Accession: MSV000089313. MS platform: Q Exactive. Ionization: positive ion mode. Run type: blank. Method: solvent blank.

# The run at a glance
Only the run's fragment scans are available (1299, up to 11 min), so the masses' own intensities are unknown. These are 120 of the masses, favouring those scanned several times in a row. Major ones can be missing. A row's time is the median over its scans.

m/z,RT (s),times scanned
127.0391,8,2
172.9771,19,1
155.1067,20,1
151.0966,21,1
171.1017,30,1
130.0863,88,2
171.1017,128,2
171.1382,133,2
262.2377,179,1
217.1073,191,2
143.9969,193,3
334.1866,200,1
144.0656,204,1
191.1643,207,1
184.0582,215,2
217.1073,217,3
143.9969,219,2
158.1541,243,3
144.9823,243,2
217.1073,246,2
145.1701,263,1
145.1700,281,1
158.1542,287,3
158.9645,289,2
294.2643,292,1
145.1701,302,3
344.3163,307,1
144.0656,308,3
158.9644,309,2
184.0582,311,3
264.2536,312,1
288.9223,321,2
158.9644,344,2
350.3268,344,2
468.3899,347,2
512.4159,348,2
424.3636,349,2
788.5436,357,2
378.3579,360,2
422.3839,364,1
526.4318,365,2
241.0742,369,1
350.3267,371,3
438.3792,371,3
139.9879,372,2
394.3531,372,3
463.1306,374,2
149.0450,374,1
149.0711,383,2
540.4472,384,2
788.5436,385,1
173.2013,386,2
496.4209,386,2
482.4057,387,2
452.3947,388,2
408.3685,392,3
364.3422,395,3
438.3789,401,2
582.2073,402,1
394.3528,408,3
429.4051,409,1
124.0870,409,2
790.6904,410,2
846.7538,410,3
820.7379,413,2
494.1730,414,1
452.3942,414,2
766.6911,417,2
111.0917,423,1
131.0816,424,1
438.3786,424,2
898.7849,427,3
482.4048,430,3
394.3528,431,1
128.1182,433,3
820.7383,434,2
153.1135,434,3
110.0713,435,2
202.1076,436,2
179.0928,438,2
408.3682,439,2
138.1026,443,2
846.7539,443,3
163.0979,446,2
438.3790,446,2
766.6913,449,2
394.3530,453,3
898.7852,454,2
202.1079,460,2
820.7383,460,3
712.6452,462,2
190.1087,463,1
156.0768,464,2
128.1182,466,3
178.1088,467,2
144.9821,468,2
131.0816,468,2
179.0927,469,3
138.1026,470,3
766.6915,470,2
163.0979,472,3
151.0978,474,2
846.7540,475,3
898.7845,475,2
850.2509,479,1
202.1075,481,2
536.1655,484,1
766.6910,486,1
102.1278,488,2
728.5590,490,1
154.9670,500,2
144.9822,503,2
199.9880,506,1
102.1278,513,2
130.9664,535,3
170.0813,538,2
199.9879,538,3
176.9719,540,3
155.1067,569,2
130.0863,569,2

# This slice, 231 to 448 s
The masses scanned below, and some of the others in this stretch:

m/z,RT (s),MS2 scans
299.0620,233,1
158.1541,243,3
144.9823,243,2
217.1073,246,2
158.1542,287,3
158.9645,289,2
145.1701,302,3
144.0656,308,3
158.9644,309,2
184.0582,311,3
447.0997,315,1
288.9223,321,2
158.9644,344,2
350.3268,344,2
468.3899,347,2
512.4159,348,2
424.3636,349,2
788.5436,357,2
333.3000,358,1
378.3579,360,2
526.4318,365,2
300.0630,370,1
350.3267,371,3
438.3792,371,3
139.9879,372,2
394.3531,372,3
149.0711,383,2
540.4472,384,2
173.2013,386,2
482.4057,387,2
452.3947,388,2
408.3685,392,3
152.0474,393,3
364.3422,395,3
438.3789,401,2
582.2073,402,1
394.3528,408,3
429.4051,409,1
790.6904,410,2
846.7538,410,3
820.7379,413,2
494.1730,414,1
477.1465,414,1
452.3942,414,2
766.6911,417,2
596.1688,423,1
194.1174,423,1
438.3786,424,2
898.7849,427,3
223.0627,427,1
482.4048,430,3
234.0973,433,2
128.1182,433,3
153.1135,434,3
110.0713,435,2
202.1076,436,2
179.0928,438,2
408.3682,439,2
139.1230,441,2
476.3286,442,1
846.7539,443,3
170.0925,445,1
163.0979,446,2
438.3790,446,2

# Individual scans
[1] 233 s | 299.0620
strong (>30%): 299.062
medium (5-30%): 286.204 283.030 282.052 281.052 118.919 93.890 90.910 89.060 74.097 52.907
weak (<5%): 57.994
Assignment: Best ion formula, uncertain: C12H16N2O3PS+. This scan alone may not settle the call.

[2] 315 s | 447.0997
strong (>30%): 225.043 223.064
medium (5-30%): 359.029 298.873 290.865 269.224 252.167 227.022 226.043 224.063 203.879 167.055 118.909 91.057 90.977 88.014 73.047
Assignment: Likely siloxane background ion.

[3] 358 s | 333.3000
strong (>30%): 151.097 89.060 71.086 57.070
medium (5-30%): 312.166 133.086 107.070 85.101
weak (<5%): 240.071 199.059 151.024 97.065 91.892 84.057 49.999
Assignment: [M+H]+ of C19H40O4; a weak lead is 2-[2-(2-tridecoxyethoxy)ethoxy]ethanol, CCCCCCCCCCCCCOCCOCCOCCO or something close to it. Likely class: Organooxygen compounds.
Annotated peaks: m/z 57.070 C4H9+; m/z 71.086 C5H11+; m/z 85.101 C6H13+; m/z 107.070 C4H11O3+; m/z 151.097 C6H15O4+

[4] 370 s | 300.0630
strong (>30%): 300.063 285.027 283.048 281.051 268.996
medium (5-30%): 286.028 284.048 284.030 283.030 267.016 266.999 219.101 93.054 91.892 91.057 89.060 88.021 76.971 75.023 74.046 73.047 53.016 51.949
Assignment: By mass alone: 93.054 C3H9O3+, 89.060 C4H9O2+.

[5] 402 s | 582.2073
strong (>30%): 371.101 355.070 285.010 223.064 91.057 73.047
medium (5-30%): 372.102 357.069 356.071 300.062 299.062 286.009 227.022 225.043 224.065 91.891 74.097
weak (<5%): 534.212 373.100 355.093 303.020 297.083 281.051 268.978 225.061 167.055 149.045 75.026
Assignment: Likely siloxane background ion.

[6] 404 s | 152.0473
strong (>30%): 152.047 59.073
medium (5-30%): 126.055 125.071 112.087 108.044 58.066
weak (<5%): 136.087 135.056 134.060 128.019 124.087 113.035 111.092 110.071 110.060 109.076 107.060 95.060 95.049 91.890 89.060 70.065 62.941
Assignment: The ion is C6H11KNO+. This ion alone may not settle the call.

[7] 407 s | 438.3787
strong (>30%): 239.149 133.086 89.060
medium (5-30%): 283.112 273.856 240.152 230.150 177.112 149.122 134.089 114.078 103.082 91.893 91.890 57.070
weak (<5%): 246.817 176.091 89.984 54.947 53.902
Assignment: C23H52NO6+; most likely C23H48O6 as [M+NH4]+. No structure assigned. Likely class: Organooxygen compounds. This scan alone may not settle the call.
Chance of each structure for C23H48O6 [M+NH4]+: 2-[2-[2-[2-(2-tridecoxyethoxy)ethoxy]ethoxy]ethoxy]ethanol, CCCCCCCCCCCCCOCCOCCOCCOCCOCCO, p=0.15; CCCCCCCCCCCC(C)OCCOCCOCCOCCOCCO (in silico), p=0.11; other, p=0.74
Annotated peaks: m/z 57.070 C4H9+; m/z 239.149 C10H23O6+

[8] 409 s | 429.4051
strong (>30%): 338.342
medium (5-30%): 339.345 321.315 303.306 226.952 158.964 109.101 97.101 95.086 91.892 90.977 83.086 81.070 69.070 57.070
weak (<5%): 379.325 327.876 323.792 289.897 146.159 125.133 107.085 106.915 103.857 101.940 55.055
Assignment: The ion is C25H53N2O3+. This scan alone may not settle the call.
Annotated peaks: m/z 55.055 C4H7+; m/z 57.070 C4H9+; m/z 69.070 C5H9+; m/z 81.070 C6H9+; m/z 83.086 C6H11+; m/z 95.086 C7H11+; m/z 97.101 C7H13+; m/z 107.085 C8H11+; m/z 109.101 C8H13+; m/z 125.133 C9H17+; m/z 303.306 C22H39+; m/z 321.315 C22H41O+; m/z 338.342 C22H44NO+ (C3H9NO2 lost)

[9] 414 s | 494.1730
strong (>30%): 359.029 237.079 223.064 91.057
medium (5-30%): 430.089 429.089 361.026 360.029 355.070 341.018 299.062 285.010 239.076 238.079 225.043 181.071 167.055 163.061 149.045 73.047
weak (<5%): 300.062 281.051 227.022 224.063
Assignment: Likely siloxane background ion.

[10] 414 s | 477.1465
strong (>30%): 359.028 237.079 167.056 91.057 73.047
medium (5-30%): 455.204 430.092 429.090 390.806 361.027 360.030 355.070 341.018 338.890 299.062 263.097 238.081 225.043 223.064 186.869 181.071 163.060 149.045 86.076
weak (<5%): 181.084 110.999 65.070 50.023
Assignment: Likely siloxane background ion.

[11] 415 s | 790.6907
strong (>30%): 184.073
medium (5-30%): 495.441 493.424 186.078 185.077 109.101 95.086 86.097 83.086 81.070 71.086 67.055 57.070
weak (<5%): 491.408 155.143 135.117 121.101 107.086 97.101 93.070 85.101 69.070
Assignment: By mass alone: 109.101 C8H13+, 95.086 C7H11+, 86.097 C5H12N+, 83.086 C6H11+, 81.070 C6H9+, 71.086 C5H11+, 67.055 C5H7+, 57.070 C4H9+.

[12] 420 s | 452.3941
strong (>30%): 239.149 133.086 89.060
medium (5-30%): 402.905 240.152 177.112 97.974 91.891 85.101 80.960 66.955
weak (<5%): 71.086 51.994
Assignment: Likely CCCCCCCCCCCCCCOCCOCCOCCOCCOCCO or a close isomer (C24H50O6, [M+NH4]+).
Annotated peaks: m/z 71.086 C5H11+; m/z 85.101 C6H13+; m/z 239.149 C10H23O6+

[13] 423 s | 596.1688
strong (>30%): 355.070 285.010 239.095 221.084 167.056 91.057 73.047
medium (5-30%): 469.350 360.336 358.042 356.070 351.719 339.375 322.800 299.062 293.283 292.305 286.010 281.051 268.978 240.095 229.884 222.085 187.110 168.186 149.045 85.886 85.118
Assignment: Likely siloxane background ion.

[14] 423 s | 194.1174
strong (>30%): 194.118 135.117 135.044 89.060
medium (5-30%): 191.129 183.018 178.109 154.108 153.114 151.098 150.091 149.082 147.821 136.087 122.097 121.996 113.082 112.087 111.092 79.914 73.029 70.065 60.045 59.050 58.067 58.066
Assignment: C11H16NO2+; most likely C11H15NO2 as [M+H]+. No structure assigned.
Annotated peaks: m/z 58.066 C3H8N+; m/z 59.050 C3H7O+; m/z 60.045 C2H6NO+; m/z 70.065 C4H8N+; m/z 73.029 C3H5O2+; m/z 122.097 C8H12N+ (C3H4O2 lost); m/z 135.044 C8H7O2+ (C3H9N lost); m/z 135.117 C10H15+ (CHNO2 lost); m/z 150.091 C9H12NO+ (C2H4O lost); m/z 194.118 precursor

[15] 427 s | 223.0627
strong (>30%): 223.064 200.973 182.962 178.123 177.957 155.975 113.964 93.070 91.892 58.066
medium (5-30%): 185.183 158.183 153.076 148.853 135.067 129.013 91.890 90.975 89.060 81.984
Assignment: By mass alone: 93.070 C7H9+, 89.060 C4H9O2+, 58.066 C3H8N+.

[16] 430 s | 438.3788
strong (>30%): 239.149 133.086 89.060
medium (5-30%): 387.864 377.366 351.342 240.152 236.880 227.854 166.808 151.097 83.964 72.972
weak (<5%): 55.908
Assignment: C23H52NO6+; most likely C23H48O6 as [M+NH4]+. No structure assigned.
Chance of each structure for C23H48O6 [M+NH4]+: 2-[2-[2-[2-(2-tridecoxyethoxy)ethoxy]ethoxy]ethoxy]ethanol, CCCCCCCCCCCCCOCCOCCOCCOCCOCCO, p=0.13; CCCCCCCCCCCC(C)OCCOCCOCCOCCOCCO (in silico), p=0.08; CCCCCCCC(CCCCC)OCCOCCOCCOCCOCCO, p=0.03; other, p=0.76
Annotated peaks: m/z 151.097 C6H15O4+; m/z 239.149 C10H23O6+

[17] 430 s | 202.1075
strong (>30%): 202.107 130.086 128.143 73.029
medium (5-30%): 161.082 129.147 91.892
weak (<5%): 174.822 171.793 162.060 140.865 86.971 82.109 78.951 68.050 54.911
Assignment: The ion is C9H16NO4+. This scan alone may not settle the call.

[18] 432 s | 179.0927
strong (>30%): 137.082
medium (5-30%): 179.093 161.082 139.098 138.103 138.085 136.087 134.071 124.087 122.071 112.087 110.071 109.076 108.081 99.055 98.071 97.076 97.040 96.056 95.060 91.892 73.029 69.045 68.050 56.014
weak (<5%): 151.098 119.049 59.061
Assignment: C8H11N4O+; most likely C8H10N4O as [M+H]+. No structure assigned.
Chance of each structure for C8H10N4O [M+H]+: N-[(Z)-1-pyrazin-2-ylethylideneamino]acetamide, CC(=O)NN=C(C)c1cnccn1, p=0.10; other, p=0.90
Annotated peaks: m/z 56.014 C2H2NO+; m/z 59.061 C2H7N2+; m/z 68.050 C4H6N+; m/z 69.045 C3H5N2+; m/z 95.060 C5H7N2+ (C3H4N2O lost); m/z 96.056 C4H6N3+ (C4H5NO lost); m/z 97.040 C4H5N2O+ (C4H6N2 lost); m/z 97.076 C5H9N2+ (C3H2N2O lost); m/z 98.071 C4H8N3+ (C4H3NO lost); m/z 99.055 C4H7N2O+ (C4H4N2 lost); m/z 108.081 C7H10N+ (CHN3O lost); m/z 109.076 C6H9N2+ (C2H2N2O lost); m/z 110.071 C5H8N3+ (C3H3NO lost); m/z 112.087 C5H10N3+ (C3HNO lost); m/z 122.071 C6H8N3+ (C2H3NO lost); m/z 124.087 C6H10N3+ (C2HNO lost); m/z 134.071 C7H8N3+ (CH3NO lost); m/z 136.087 C7H10N3+ (HNCO lost); m/z 137.082 C6H9N4+ (C2H2O lost); m/z 151.098 C7H11N4+ (CO lost); m/z 161.082 C8H9N4+ (H2O lost); m/z 179.093 precursor

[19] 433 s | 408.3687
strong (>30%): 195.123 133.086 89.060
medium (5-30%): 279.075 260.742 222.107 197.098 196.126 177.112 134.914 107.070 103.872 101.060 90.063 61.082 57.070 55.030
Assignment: C22H50NO5+; most likely C22H46O5 as [M+NH4]+. No structure assigned.
Chance of each structure for C22H46O5 [M+NH4]+: 2-[2-[2-(2-tetradecoxyethoxy)ethoxy]ethoxy]ethanol, CCCCCCCCCCCCCCOCCOCCOCCOCCO, p=0.30; CCCCCCCCCCCCC(C)OCCOCCOCCOCCO (in silico), p=0.03; other, p=0.67
Annotated peaks: m/z 57.070 C4H9+; m/z 101.060 C5H9O2+; m/z 107.070 C4H11O3+; m/z 195.123 C8H19O5+

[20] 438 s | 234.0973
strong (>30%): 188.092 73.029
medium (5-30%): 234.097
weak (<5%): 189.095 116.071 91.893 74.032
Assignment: C9H16NO6+; most likely C9H15NO6 as [M+H]+. No structure assigned. This scan alone may not settle the call.
Chance of each structure for C9H15NO6 [M+H]+: 2-[bis(2-formyloxyethyl)amino]ethyl formate, O=COCCN(CCOC=O)CCOC=O, p=0.41; 3-[bis(2-formyloxyethyl)amino]propanoic acid, O=COCCN(CCOC=O)CCC(=O)O, p=0.04; other, p=0.55
Annotated peaks: m/z 73.029 C3H5O2+; m/z 116.071 C5H10NO2+; m/z 188.092 C8H14NO4+ (CH2O2 lost); m/z 234.097 precursor

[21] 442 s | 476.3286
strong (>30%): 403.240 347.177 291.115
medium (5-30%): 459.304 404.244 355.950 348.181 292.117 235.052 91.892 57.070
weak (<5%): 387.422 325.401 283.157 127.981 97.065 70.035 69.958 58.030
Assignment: Tentatively bis(2,4-ditert-butylphenyl) hydrogen phosphite, CC(C)(C)c1ccc(OP(O)Oc2ccc(C(C)(C)C)cc2C(C)(C)C)c(C(C)(C)C)c1 (C28H43O3P, [M+NH4]+).
Chance of each structure for C28H43O3P [M+NH4]+: bis(2,4-ditert-butylphenyl) hydrogen phosphite, CC(C)(C)c1ccc(OP(O)Oc2ccc(C(C)(C)C)cc2C(C)(C)C)c(C(C)(C)C)c1, p=0.58; other, p=0.42
Annotated peaks: m/z 57.070 C4H9+; m/z 235.052 C12H12O3P+; m/z 291.115 C16H20O3P+; m/z 347.177 C20H28O3P+; m/z 403.240 C24H36O3P+ (C4H11N lost); m/z 459.304 C28H44O3P+ (NH3 lost)

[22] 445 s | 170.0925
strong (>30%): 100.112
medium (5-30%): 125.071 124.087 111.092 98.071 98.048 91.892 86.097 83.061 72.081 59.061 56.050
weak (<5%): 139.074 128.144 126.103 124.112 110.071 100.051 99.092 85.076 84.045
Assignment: C7H12N3O2+; most likely C7H11N3O2 as [M+H]+. No structure assigned. Some main peaks are unassigned, so the spectrum may be mixed.

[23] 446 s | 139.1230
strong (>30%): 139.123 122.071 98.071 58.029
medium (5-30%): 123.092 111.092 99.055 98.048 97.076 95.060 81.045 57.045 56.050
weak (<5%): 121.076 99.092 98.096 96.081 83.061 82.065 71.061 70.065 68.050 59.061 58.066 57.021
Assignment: Best ion formula, uncertain: C8H15N2+. The call may need more than this one scan. Some main peaks are unassigned, so the spectrum may be mixed.

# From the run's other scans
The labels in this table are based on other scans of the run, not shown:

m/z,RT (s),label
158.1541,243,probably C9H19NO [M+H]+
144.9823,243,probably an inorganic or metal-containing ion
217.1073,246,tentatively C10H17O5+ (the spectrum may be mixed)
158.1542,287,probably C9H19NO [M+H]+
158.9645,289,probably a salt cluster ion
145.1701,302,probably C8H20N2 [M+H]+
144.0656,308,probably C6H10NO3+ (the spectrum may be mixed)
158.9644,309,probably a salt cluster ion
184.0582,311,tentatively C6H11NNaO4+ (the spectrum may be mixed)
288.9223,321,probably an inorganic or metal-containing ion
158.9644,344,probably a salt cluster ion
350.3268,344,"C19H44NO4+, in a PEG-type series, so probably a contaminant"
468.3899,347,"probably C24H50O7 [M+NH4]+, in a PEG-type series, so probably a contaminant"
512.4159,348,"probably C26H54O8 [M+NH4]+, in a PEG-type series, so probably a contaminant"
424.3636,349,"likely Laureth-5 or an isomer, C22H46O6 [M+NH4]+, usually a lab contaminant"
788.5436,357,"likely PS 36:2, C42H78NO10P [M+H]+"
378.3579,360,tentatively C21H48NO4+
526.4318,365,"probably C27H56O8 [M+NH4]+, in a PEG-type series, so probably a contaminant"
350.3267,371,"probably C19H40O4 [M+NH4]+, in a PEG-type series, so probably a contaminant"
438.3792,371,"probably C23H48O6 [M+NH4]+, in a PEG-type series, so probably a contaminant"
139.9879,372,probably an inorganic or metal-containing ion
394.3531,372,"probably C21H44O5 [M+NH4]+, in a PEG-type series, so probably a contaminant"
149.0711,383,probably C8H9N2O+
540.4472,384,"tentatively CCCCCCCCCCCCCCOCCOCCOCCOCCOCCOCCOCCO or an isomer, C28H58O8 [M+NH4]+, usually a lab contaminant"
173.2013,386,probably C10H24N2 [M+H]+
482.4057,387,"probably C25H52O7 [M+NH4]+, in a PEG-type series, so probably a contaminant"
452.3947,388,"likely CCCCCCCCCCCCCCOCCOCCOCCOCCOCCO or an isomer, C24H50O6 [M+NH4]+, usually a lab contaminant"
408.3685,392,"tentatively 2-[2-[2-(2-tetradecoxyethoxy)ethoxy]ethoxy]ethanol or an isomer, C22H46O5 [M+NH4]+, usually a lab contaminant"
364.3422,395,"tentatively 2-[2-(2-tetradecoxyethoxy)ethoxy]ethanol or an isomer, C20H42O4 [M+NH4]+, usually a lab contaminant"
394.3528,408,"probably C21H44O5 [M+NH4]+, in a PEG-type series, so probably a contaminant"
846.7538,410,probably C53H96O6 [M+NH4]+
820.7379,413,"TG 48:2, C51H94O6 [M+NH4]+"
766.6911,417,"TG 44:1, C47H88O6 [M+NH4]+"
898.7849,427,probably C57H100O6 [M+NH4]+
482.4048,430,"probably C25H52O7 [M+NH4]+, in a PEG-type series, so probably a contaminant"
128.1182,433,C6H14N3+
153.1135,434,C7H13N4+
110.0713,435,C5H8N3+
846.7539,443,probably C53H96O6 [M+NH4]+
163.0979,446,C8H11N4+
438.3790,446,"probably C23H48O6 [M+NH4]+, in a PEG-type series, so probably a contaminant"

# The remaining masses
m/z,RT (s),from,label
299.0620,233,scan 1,tentatively C12H16N2O3PS+
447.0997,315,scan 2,probably a siloxane background ion
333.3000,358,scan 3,"tentatively 2-[2-(2-tridecoxyethoxy)ethoxy]ethanol or an isomer, C19H40O4 [M+H]+, usually a lab contaminant"
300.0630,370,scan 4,unknown
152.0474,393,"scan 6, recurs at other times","probably C6H11KNO+ (perhaps background, or a peak's tail)"
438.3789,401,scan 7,"probably C23H48O6 [M+NH4]+, in a PEG-type series, so probably a contaminant"
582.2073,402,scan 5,probably a siloxane background ion
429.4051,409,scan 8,probably C25H53N2O3+
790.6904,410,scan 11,unknown
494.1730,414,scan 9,probably a siloxane background ion
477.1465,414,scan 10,probably a siloxane background ion
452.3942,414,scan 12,"likely CCCCCCCCCCCCCCOCCOCCOCCOCCOCCO or an isomer, C24H50O6 [M+NH4]+, usually a lab contaminant"
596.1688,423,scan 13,probably a siloxane background ion
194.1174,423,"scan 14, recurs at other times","probably C11H15NO2 [M+H]+ (perhaps background, or a peak's tail)"
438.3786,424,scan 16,"probably C23H48O6 [M+NH4]+, in a PEG-type series, so probably a contaminant"
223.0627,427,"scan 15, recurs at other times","unknown (perhaps background, or a peak's tail)"
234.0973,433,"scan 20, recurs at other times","probably C9H15NO6 [M+H]+ (perhaps background, or a peak's tail)"
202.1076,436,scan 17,probably C9H16NO4+
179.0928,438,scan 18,probably C8H10N4O [M+H]+
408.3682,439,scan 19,probably C22H46O5 [M+NH4]+
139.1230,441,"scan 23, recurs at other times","tentatively C8H15N2+ (the spectrum may be mixed) (perhaps background, or a peak's tail)"
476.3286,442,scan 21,"tentatively bis(2,4-ditert-butylphenyl) hydrogen phosphite, C28H43O3P [M+NH4]+, usually a lab contaminant"
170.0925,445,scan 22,probably C7H11N3O2 [M+H]+ (the spectrum may be mixed)